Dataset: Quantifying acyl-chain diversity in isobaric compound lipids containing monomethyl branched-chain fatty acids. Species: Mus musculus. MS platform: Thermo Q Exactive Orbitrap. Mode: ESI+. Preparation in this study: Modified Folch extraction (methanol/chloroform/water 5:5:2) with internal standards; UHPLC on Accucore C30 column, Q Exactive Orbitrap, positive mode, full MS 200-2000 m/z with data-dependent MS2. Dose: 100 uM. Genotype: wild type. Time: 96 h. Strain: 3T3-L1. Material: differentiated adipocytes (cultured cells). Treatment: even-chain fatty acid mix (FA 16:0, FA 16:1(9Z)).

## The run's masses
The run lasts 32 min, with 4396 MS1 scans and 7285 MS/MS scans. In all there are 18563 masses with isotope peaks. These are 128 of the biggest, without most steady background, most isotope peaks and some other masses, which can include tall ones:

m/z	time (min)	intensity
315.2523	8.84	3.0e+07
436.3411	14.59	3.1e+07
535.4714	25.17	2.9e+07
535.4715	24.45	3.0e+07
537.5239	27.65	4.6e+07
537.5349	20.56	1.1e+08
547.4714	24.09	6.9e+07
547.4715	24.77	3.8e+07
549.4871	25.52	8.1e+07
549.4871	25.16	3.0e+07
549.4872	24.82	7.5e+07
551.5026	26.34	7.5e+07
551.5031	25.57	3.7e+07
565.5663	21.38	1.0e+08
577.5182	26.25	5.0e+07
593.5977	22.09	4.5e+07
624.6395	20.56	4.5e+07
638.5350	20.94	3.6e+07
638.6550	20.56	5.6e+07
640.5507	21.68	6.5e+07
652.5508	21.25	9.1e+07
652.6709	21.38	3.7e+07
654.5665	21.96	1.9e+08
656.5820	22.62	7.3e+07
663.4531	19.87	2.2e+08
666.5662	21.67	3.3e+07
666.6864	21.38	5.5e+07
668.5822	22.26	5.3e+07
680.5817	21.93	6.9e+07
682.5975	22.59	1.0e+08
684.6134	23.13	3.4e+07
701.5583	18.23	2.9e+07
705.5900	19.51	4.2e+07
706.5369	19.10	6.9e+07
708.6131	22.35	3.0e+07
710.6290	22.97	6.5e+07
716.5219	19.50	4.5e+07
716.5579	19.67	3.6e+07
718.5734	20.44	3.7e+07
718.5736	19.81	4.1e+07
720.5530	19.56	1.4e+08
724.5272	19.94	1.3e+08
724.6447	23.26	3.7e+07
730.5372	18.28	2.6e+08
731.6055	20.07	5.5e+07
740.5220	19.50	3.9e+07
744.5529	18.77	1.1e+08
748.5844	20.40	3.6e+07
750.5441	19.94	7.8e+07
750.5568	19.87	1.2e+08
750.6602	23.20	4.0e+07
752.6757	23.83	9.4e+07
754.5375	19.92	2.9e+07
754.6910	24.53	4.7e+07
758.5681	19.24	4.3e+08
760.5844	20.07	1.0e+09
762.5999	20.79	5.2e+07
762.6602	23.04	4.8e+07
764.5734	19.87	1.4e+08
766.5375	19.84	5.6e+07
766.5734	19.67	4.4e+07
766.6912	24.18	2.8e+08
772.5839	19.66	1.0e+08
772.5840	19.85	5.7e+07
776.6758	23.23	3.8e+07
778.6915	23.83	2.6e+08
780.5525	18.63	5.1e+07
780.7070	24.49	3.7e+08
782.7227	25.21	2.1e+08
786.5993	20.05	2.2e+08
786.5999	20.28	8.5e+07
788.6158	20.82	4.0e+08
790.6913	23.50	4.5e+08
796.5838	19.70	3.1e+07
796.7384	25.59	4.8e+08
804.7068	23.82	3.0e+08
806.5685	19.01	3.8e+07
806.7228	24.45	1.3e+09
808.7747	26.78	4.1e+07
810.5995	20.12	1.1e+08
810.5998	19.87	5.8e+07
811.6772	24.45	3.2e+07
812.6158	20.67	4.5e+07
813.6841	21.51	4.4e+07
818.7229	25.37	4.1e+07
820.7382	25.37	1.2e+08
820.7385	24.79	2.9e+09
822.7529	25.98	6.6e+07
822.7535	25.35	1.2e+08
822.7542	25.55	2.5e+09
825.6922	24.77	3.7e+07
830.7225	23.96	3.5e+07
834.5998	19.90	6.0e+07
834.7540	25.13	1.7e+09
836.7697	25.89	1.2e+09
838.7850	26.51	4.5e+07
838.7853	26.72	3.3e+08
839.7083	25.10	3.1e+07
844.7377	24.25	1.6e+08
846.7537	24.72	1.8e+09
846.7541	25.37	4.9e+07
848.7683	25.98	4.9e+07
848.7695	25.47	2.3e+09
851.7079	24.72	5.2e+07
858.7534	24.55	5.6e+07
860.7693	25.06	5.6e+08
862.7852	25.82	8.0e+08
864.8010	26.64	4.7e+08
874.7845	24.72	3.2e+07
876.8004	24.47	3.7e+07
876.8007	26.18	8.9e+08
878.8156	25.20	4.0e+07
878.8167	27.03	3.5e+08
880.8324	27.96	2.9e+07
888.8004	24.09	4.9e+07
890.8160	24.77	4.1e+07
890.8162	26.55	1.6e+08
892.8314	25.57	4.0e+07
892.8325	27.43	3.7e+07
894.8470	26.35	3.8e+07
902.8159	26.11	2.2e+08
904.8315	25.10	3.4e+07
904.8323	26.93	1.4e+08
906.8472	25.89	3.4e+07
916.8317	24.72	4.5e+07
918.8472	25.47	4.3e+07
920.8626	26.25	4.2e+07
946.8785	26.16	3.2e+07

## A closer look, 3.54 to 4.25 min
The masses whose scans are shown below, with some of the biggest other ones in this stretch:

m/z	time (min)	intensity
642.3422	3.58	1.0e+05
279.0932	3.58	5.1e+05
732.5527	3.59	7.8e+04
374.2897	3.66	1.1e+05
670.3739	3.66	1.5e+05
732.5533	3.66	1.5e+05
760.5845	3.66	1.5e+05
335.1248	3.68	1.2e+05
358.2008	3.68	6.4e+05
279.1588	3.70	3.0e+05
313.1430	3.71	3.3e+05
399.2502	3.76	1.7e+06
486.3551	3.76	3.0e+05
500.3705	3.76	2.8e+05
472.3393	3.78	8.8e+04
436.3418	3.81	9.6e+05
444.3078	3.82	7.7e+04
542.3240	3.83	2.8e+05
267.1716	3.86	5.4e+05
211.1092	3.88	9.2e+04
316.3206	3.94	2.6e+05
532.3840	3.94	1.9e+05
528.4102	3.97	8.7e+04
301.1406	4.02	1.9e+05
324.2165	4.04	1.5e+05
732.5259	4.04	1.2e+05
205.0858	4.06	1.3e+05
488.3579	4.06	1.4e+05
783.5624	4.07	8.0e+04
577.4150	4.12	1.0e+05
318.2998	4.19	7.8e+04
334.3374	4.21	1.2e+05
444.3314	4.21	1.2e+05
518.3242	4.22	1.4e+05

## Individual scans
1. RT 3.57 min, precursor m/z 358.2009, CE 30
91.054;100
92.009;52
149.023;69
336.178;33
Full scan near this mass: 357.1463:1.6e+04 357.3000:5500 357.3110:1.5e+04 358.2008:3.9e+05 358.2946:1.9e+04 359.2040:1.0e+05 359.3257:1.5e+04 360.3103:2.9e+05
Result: The ion is C21H28NO4+. Estimated probability 0.94.
Annotated peaks: m/z 91.054 C7H7+ | m/z 149.023 C8H5O3+
Structure candidates for C21H24O4 [M+NH4]+, most likely first: 1-O-benzyl 2-O-hexan-2-yl benzene-1,2-dicarboxylate, CCCCC(C)OC(=O)c1ccccc1C(=O)OCc1ccccc1: 11% | 1-O-benzyl 2-O-(2-ethylbutyl) benzene-1,2-dicarboxylate, CCC(CC)COC(=O)c1ccccc1C(=O)OCc1ccccc1: 3% | none of these: 86%

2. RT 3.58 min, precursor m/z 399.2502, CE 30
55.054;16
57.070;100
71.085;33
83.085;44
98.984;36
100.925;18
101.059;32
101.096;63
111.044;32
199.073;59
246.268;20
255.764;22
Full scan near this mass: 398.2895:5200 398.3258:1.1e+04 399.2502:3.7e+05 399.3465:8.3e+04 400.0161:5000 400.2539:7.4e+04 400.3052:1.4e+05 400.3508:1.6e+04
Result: [M+H]+ of C18H39O7P. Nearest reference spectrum Tri(butoxyethyl)phosphate, CCCCOCCOP(=O)(OCCOCCCC)OCCOCCCC; the fit is partial, so an isomer is as likely.
Annotated peaks: m/z 55.054 C4H7+ | m/z 57.070 C4H9+ | m/z 83.085 C6H11+ | m/z 98.984 H4O4P+ | m/z 101.096 C6H13O+ | m/z 199.073 C6H16O5P+

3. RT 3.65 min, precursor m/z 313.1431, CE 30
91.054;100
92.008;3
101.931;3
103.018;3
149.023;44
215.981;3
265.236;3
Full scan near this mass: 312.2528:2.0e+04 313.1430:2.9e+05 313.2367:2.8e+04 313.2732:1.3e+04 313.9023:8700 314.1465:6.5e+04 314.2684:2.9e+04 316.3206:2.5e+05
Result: [M+H]+ of C19H20O4; a weak lead is Benzyl butyl phthalate, CCCCOC(=O)c1ccccc1C(=O)OCc1ccccc1 or something close to it. Estimated probability 0.66. Likely class: Benzene and substituted derivatives.
Annotated peaks: m/z 91.054 C7H7+ | m/z 149.023 C8H5O3+

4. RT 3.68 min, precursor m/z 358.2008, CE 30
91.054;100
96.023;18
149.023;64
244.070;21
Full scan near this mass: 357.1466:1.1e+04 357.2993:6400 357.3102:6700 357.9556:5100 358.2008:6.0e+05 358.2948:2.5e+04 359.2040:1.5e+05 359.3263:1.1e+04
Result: The ion is C21H28NO4+. Estimated probability 0.91.
Annotated peaks: m/z 91.054 C7H7+ | m/z 149.023 C8H5O3+
Structure candidates for C21H24O4 [M+NH4]+, most likely first: 1-O-benzyl 2-O-hexan-2-yl benzene-1,2-dicarboxylate, CCCCC(C)OC(=O)c1ccccc1C(=O)OCc1ccccc1: 11% | 1-O-benzyl 2-O-(2-ethylbutyl) benzene-1,2-dicarboxylate, CCC(CC)COC(=O)c1ccccc1C(=O)OCc1ccccc1: 4% | none of these: 85%

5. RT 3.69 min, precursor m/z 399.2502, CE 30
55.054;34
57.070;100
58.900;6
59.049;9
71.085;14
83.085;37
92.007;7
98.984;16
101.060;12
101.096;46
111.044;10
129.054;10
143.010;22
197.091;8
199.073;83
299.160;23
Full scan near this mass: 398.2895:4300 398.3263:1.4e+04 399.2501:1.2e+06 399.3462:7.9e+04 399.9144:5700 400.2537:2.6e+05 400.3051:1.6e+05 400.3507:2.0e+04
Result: The ion is C18H40O7P+. Estimated probability 1.00.
Annotated peaks: m/z 55.054 C4H7+ | m/z 57.070 C4H9+ | m/z 59.049 C3H7O+ | m/z 71.085 C5H11+ | m/z 83.085 C6H11+ | m/z 98.984 H4O4P+ | m/z 101.060 C5H9O2+ | m/z 101.096 C6H13O+ | m/z 111.044 C6H7O2+ | m/z 129.054 C6H9O3+ | m/z 143.010 C2H8O5P+ | m/z 199.073 C6H16O5P+ | m/z 299.160 C12H28O6P+

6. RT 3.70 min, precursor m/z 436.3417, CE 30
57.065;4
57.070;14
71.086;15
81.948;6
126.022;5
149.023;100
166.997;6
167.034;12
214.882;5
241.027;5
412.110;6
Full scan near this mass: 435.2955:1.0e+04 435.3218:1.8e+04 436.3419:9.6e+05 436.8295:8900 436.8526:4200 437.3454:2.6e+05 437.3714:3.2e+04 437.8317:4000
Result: Ion C26H46NO4+, likely [M+NH4]+ of C26H42O4; structure open. Estimated probability 0.90.
Annotated peaks: m/z 57.070 C4H9+ | m/z 71.086 C5H11+ | m/z 149.023 C8H5O3+ | m/z 167.034 C8H7O4+
Structure candidates for C26H42O4 [M+NH4]+, most likely first: Dinonyl phthalate, CCCCCCCCCOC(=O)c1ccccc1C(=O)OCCCCCCCCC: 11% | Octyl decyl phthalate, CCCCCCCCCCOC(=O)c1ccccc1C(=O)OCCCCCCCC: 5% | 1-O-heptyl 2-O-undecyl benzene-1,2-dicarboxylate, CCCCCCCCCCCOC(=O)c1ccccc1C(=O)OCCCCCCC: 4% | bis(2-ethylheptyl) benzene-1,2-dicarboxylate, CCCCCC(CC)COC(=O)c1ccccc1C(=O)OCC(CC)CCCCC: 3% | none of these: 77%

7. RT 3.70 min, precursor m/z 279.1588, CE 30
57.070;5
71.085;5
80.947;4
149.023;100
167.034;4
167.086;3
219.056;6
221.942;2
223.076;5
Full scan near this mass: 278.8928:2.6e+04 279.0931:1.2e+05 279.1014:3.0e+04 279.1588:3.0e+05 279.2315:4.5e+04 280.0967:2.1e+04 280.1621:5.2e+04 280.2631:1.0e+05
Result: [M+H]+ of C16H22O4; best candidate, uncertain: MEHP, CCCCC(CC)COC(=O)c1ccccc1C(=O)O. Estimated probability 0.65.
Annotated peaks: m/z 57.070 C4H9+ | m/z 71.085 C5H11+ | m/z 149.023 C8H5O3+
Structure candidates for C16H22O4 [M+H]+, most likely first: MEHP, CCCCC(CC)COC(=O)c1ccccc1C(=O)O: 65% | Octyl hydrogen phthalate, CCCCCCCCOC(=O)c1ccccc1C(=O)O: 4% | none of these: 31%

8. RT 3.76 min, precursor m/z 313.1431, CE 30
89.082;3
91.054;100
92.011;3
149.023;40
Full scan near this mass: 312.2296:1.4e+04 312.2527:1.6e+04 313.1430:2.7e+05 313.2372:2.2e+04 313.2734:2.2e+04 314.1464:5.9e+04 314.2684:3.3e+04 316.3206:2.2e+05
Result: Likely Benzyl butyl phthalate, CCCCOC(=O)c1ccccc1C(=O)OCc1ccccc1 or a close isomer (C19H20O4, [M+H]+). Estimated probability 0.90.
Annotated peaks: m/z 91.054 C7H7+ | m/z 149.023 C8H5O3+

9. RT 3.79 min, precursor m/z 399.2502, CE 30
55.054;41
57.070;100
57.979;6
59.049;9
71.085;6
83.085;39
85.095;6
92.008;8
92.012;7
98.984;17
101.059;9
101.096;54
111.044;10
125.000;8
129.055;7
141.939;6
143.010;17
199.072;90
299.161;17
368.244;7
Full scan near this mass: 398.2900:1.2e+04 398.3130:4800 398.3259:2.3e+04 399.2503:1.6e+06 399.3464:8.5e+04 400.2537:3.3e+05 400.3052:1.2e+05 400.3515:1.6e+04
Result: [M+H]+ of C18H39O7P: Tri(butoxyethyl)phosphate, CCCCOCCOP(=O)(OCCOCCCC)OCCOCCCC. Estimated probability 0.96.
Annotated peaks: m/z 55.054 C4H7+ | m/z 57.070 C4H9+ | m/z 59.049 C3H7O+ | m/z 71.085 C5H11+ | m/z 83.085 C6H11+ | m/z 98.984 H4O4P+ | m/z 101.059 C5H9O2+ | m/z 101.096 C6H13O+ | m/z 111.044 C6H7O2+ | m/z 125.000 C2H6O4P+ | m/z 129.055 C6H9O3+ | m/z 143.010 C2H8O5P+ | m/z 199.072 C6H16O5P+ | m/z 299.161 C12H28O6P+
Structure candidates for C18H39O7P [M+H]+, most likely first: Tri(butoxyethyl)phosphate, CCCCOCCOP(=O)(OCCOCCCC)OCCOCCCC: 96% | none of these: 4%

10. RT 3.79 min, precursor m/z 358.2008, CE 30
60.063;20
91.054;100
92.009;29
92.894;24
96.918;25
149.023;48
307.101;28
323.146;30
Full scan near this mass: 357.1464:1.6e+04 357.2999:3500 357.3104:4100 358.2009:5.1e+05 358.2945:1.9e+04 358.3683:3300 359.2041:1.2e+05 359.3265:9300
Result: Ion formula probably C21H28NO4+. Estimated probability 0.85.
Annotated peaks: m/z 91.054 C7H7+ | m/z 149.023 C8H5O3+

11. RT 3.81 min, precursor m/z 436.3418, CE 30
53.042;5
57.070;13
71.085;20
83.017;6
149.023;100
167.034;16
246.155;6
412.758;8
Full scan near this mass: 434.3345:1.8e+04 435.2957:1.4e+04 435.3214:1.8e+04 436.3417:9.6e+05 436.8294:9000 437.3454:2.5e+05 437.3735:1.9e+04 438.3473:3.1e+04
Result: Ion C26H46NO4+, likely [M+NH4]+ of C26H42O4; structure open. Estimated probability 0.91.
Annotated peaks: m/z 57.070 C4H9+ | m/z 71.085 C5H11+ | m/z 149.023 C8H5O3+ | m/z 167.034 C8H7O4+
Structure candidates for C26H42O4 [M+NH4]+, most likely first: Dinonyl phthalate, CCCCCCCCCOC(=O)c1ccccc1C(=O)OCCCCCCCCC: 11% | Octyl decyl phthalate, CCCCCCCCCCOC(=O)c1ccccc1C(=O)OCCCCCCCC: 5% | 1-O-heptyl 2-O-undecyl benzene-1,2-dicarboxylate, CCCCCCCCCCCOC(=O)c1ccccc1C(=O)OCCCCCCC: 4% | bis(2-ethylheptyl) benzene-1,2-dicarboxylate, CCCCCC(CC)COC(=O)c1ccccc1C(=O)OCC(CC)CCCCC: 3% | none of these: 77%

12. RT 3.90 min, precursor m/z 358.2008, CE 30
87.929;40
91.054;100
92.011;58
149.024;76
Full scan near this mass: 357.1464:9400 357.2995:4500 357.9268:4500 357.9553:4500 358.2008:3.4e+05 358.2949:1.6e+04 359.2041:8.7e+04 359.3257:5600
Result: The ion is C21H28NO4+. Estimated probability 0.91.
Annotated peaks: m/z 91.054 C7H7+ | m/z 149.024 C8H5O3+
Structure candidates for C21H24O4 [M+NH4]+, most likely first: 1-O-benzyl 2-O-hexan-2-yl benzene-1,2-dicarboxylate, CCCCC(C)OC(=O)c1ccccc1C(=O)OCc1ccccc1: 14% | 1-O-benzyl 2-O-(2-ethylbutyl) benzene-1,2-dicarboxylate, CCC(CC)COC(=O)c1ccccc1C(=O)OCc1ccccc1: 4% | none of these: 82%

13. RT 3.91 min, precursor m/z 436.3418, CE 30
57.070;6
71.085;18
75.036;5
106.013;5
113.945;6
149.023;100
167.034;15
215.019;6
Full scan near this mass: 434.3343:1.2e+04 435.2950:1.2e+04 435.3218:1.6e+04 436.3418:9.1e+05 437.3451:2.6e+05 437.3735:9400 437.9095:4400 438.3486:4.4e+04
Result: Ion C26H46NO4+, likely [M+NH4]+ of C26H42O4; structure open. Estimated probability 0.92. Likely class: Benzene and substituted derivatives.
Annotated peaks: m/z 57.070 C4H9+ | m/z 71.085 C5H11+ | m/z 149.023 C8H5O3+ | m/z 167.034 C8H7O4+
Structure candidates for C26H42O4 [M+NH4]+, most likely first: Dinonyl phthalate, CCCCCCCCCOC(=O)c1ccccc1C(=O)OCCCCCCCCC: 11% | Octyl decyl phthalate, CCCCCCCCCCOC(=O)c1ccccc1C(=O)OCCCCCCCC: 5% | 1-O-heptyl 2-O-undecyl benzene-1,2-dicarboxylate, CCCCCCCCCCCOC(=O)c1ccccc1C(=O)OCCCCCCC: 4% | bis(2-ethylheptyl) benzene-1,2-dicarboxylate, CCCCCC(CC)COC(=O)c1ccccc1C(=O)OCC(CC)CCCCC: 3% | none of these: 77%

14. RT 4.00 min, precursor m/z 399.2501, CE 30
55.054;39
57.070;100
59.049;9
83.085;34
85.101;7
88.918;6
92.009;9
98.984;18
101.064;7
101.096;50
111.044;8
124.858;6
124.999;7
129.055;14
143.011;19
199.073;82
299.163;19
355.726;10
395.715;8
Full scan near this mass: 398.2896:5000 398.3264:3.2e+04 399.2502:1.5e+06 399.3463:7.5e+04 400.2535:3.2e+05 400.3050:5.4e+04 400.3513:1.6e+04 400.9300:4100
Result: [M+H]+ of C18H39O7P: Tri(butoxyethyl)phosphate, CCCCOCCOP(=O)(OCCOCCCC)OCCOCCCC. Estimated probability 0.95. Likely class: Organic phosphoric acids and derivatives.
Annotated peaks: m/z 55.054 C4H7+ | m/z 57.070 C4H9+ | m/z 59.049 C3H7O+ | m/z 83.085 C6H11+ | m/z 85.101 C6H13+ | m/z 98.984 H4O4P+ | m/z 101.096 C6H13O+ | m/z 111.044 C6H7O2+ | m/z 124.999 C2H6O4P+ | m/z 129.055 C6H9O3+ | m/z 143.011 C2H8O5P+ | m/z 199.073 C6H16O5P+
Structure candidates for C18H39O7P [M+H]+, most likely first: Tri(butoxyethyl)phosphate, CCCCOCCOP(=O)(OCCOCCCC)OCCOCCCC: 95% | none of these: 5%

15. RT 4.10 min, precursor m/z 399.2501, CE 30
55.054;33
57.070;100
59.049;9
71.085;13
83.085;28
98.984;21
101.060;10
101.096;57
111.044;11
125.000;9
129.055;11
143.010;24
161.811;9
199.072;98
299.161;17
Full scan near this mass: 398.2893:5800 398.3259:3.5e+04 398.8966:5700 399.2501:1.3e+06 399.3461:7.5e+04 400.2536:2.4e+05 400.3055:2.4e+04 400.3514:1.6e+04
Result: [M+H]+ of C18H39O7P: Tri(butoxyethyl)phosphate, CCCCOCCOP(=O)(OCCOCCCC)OCCOCCCC. Estimated probability 0.96.
Annotated peaks: m/z 55.054 C4H7+ | m/z 57.070 C4H9+ | m/z 59.049 C3H7O+ | m/z 71.085 C5H11+ | m/z 83.085 C6H11+ | m/z 98.984 H4O4P+ | m/z 101.060 C5H9O2+ | m/z 101.096 C6H13O+ | m/z 111.044 C6H7O2+ | m/z 125.000 C2H6O4P+ | m/z 129.055 C6H9O3+ | m/z 143.010 C2H8O5P+ | m/z 199.072 C6H16O5P+ | m/z 299.161 C12H28O6P+
Structure candidates for C18H39O7P [M+H]+, most likely first: Tri(butoxyethyl)phosphate, CCCCOCCOP(=O)(OCCOCCCC)OCCOCCCC: 96% | none of these: 4%

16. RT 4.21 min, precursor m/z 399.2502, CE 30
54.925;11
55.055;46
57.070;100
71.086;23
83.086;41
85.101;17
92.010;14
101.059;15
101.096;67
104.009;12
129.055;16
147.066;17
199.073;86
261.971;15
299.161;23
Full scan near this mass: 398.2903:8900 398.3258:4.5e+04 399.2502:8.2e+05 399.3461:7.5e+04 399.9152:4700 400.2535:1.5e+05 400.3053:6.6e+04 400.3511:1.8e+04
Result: [M+H]+ of C18H39O7P: Tri(butoxyethyl)phosphate, CCCCOCCOP(=O)(OCCOCCCC)OCCOCCCC. Estimated probability 0.95.
Annotated peaks: m/z 55.055 C4H7+ | m/z 57.070 C4H9+ | m/z 71.086 C5H11+ | m/z 83.086 C6H11+ | m/z 85.101 C6H13+ | m/z 101.059 C5H9O2+ | m/z 101.096 C6H13O+ | m/z 129.055 C6H9O3+ | m/z 199.073 C6H16O5P+ | m/z 299.161 C12H28O6P+
Structure candidates for C18H39O7P [M+H]+, most likely first: Tri(butoxyethyl)phosphate, CCCCOCCOP(=O)(OCCOCCCC)OCCOCCCC: 95% | none of these: 5%

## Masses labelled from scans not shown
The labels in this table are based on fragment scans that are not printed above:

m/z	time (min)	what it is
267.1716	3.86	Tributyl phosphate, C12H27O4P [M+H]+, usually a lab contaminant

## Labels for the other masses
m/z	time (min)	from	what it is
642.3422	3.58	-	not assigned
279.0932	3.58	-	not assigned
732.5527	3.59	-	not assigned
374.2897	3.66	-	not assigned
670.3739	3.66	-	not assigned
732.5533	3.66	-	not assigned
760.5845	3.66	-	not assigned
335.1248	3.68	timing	probably [M+Na]+ of the molecule that gives 313.1430 (likely Benzyl butyl phthalate or an isomer), usually a lab contaminant
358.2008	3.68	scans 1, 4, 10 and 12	C21H28NO4+
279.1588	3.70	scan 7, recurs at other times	tentatively MEHP, C16H22O4 [M+H]+, usually a lab contaminant (perhaps background, or a peak's tail)
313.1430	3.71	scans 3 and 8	likely Benzyl butyl phthalate or an isomer, C19H20O4 [M+H]+, usually a lab contaminant
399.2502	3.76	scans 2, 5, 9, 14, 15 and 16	Tri(butoxyethyl)phosphate, C18H39O7P [M+H]+, usually a lab contaminant
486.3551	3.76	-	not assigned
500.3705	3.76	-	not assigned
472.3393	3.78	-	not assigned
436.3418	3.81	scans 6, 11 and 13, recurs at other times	probably C26H42O4 [M+NH4]+ (perhaps background, or a peak's tail)
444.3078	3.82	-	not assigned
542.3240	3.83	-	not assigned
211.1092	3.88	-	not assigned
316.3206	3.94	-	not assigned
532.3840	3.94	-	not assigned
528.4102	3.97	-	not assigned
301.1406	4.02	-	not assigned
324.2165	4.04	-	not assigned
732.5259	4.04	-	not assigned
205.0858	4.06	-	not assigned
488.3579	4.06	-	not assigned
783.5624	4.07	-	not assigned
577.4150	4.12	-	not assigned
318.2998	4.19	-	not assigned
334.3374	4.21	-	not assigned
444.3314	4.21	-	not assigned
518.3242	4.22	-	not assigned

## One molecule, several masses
- At 3.71 min, 2 masses probably come from one molecule, likely Benzyl butyl phthalate or an isomer (C19H20O4), usually a lab contaminant: 313.1430 [M+H]+ and 335.1248 [M+Na]+.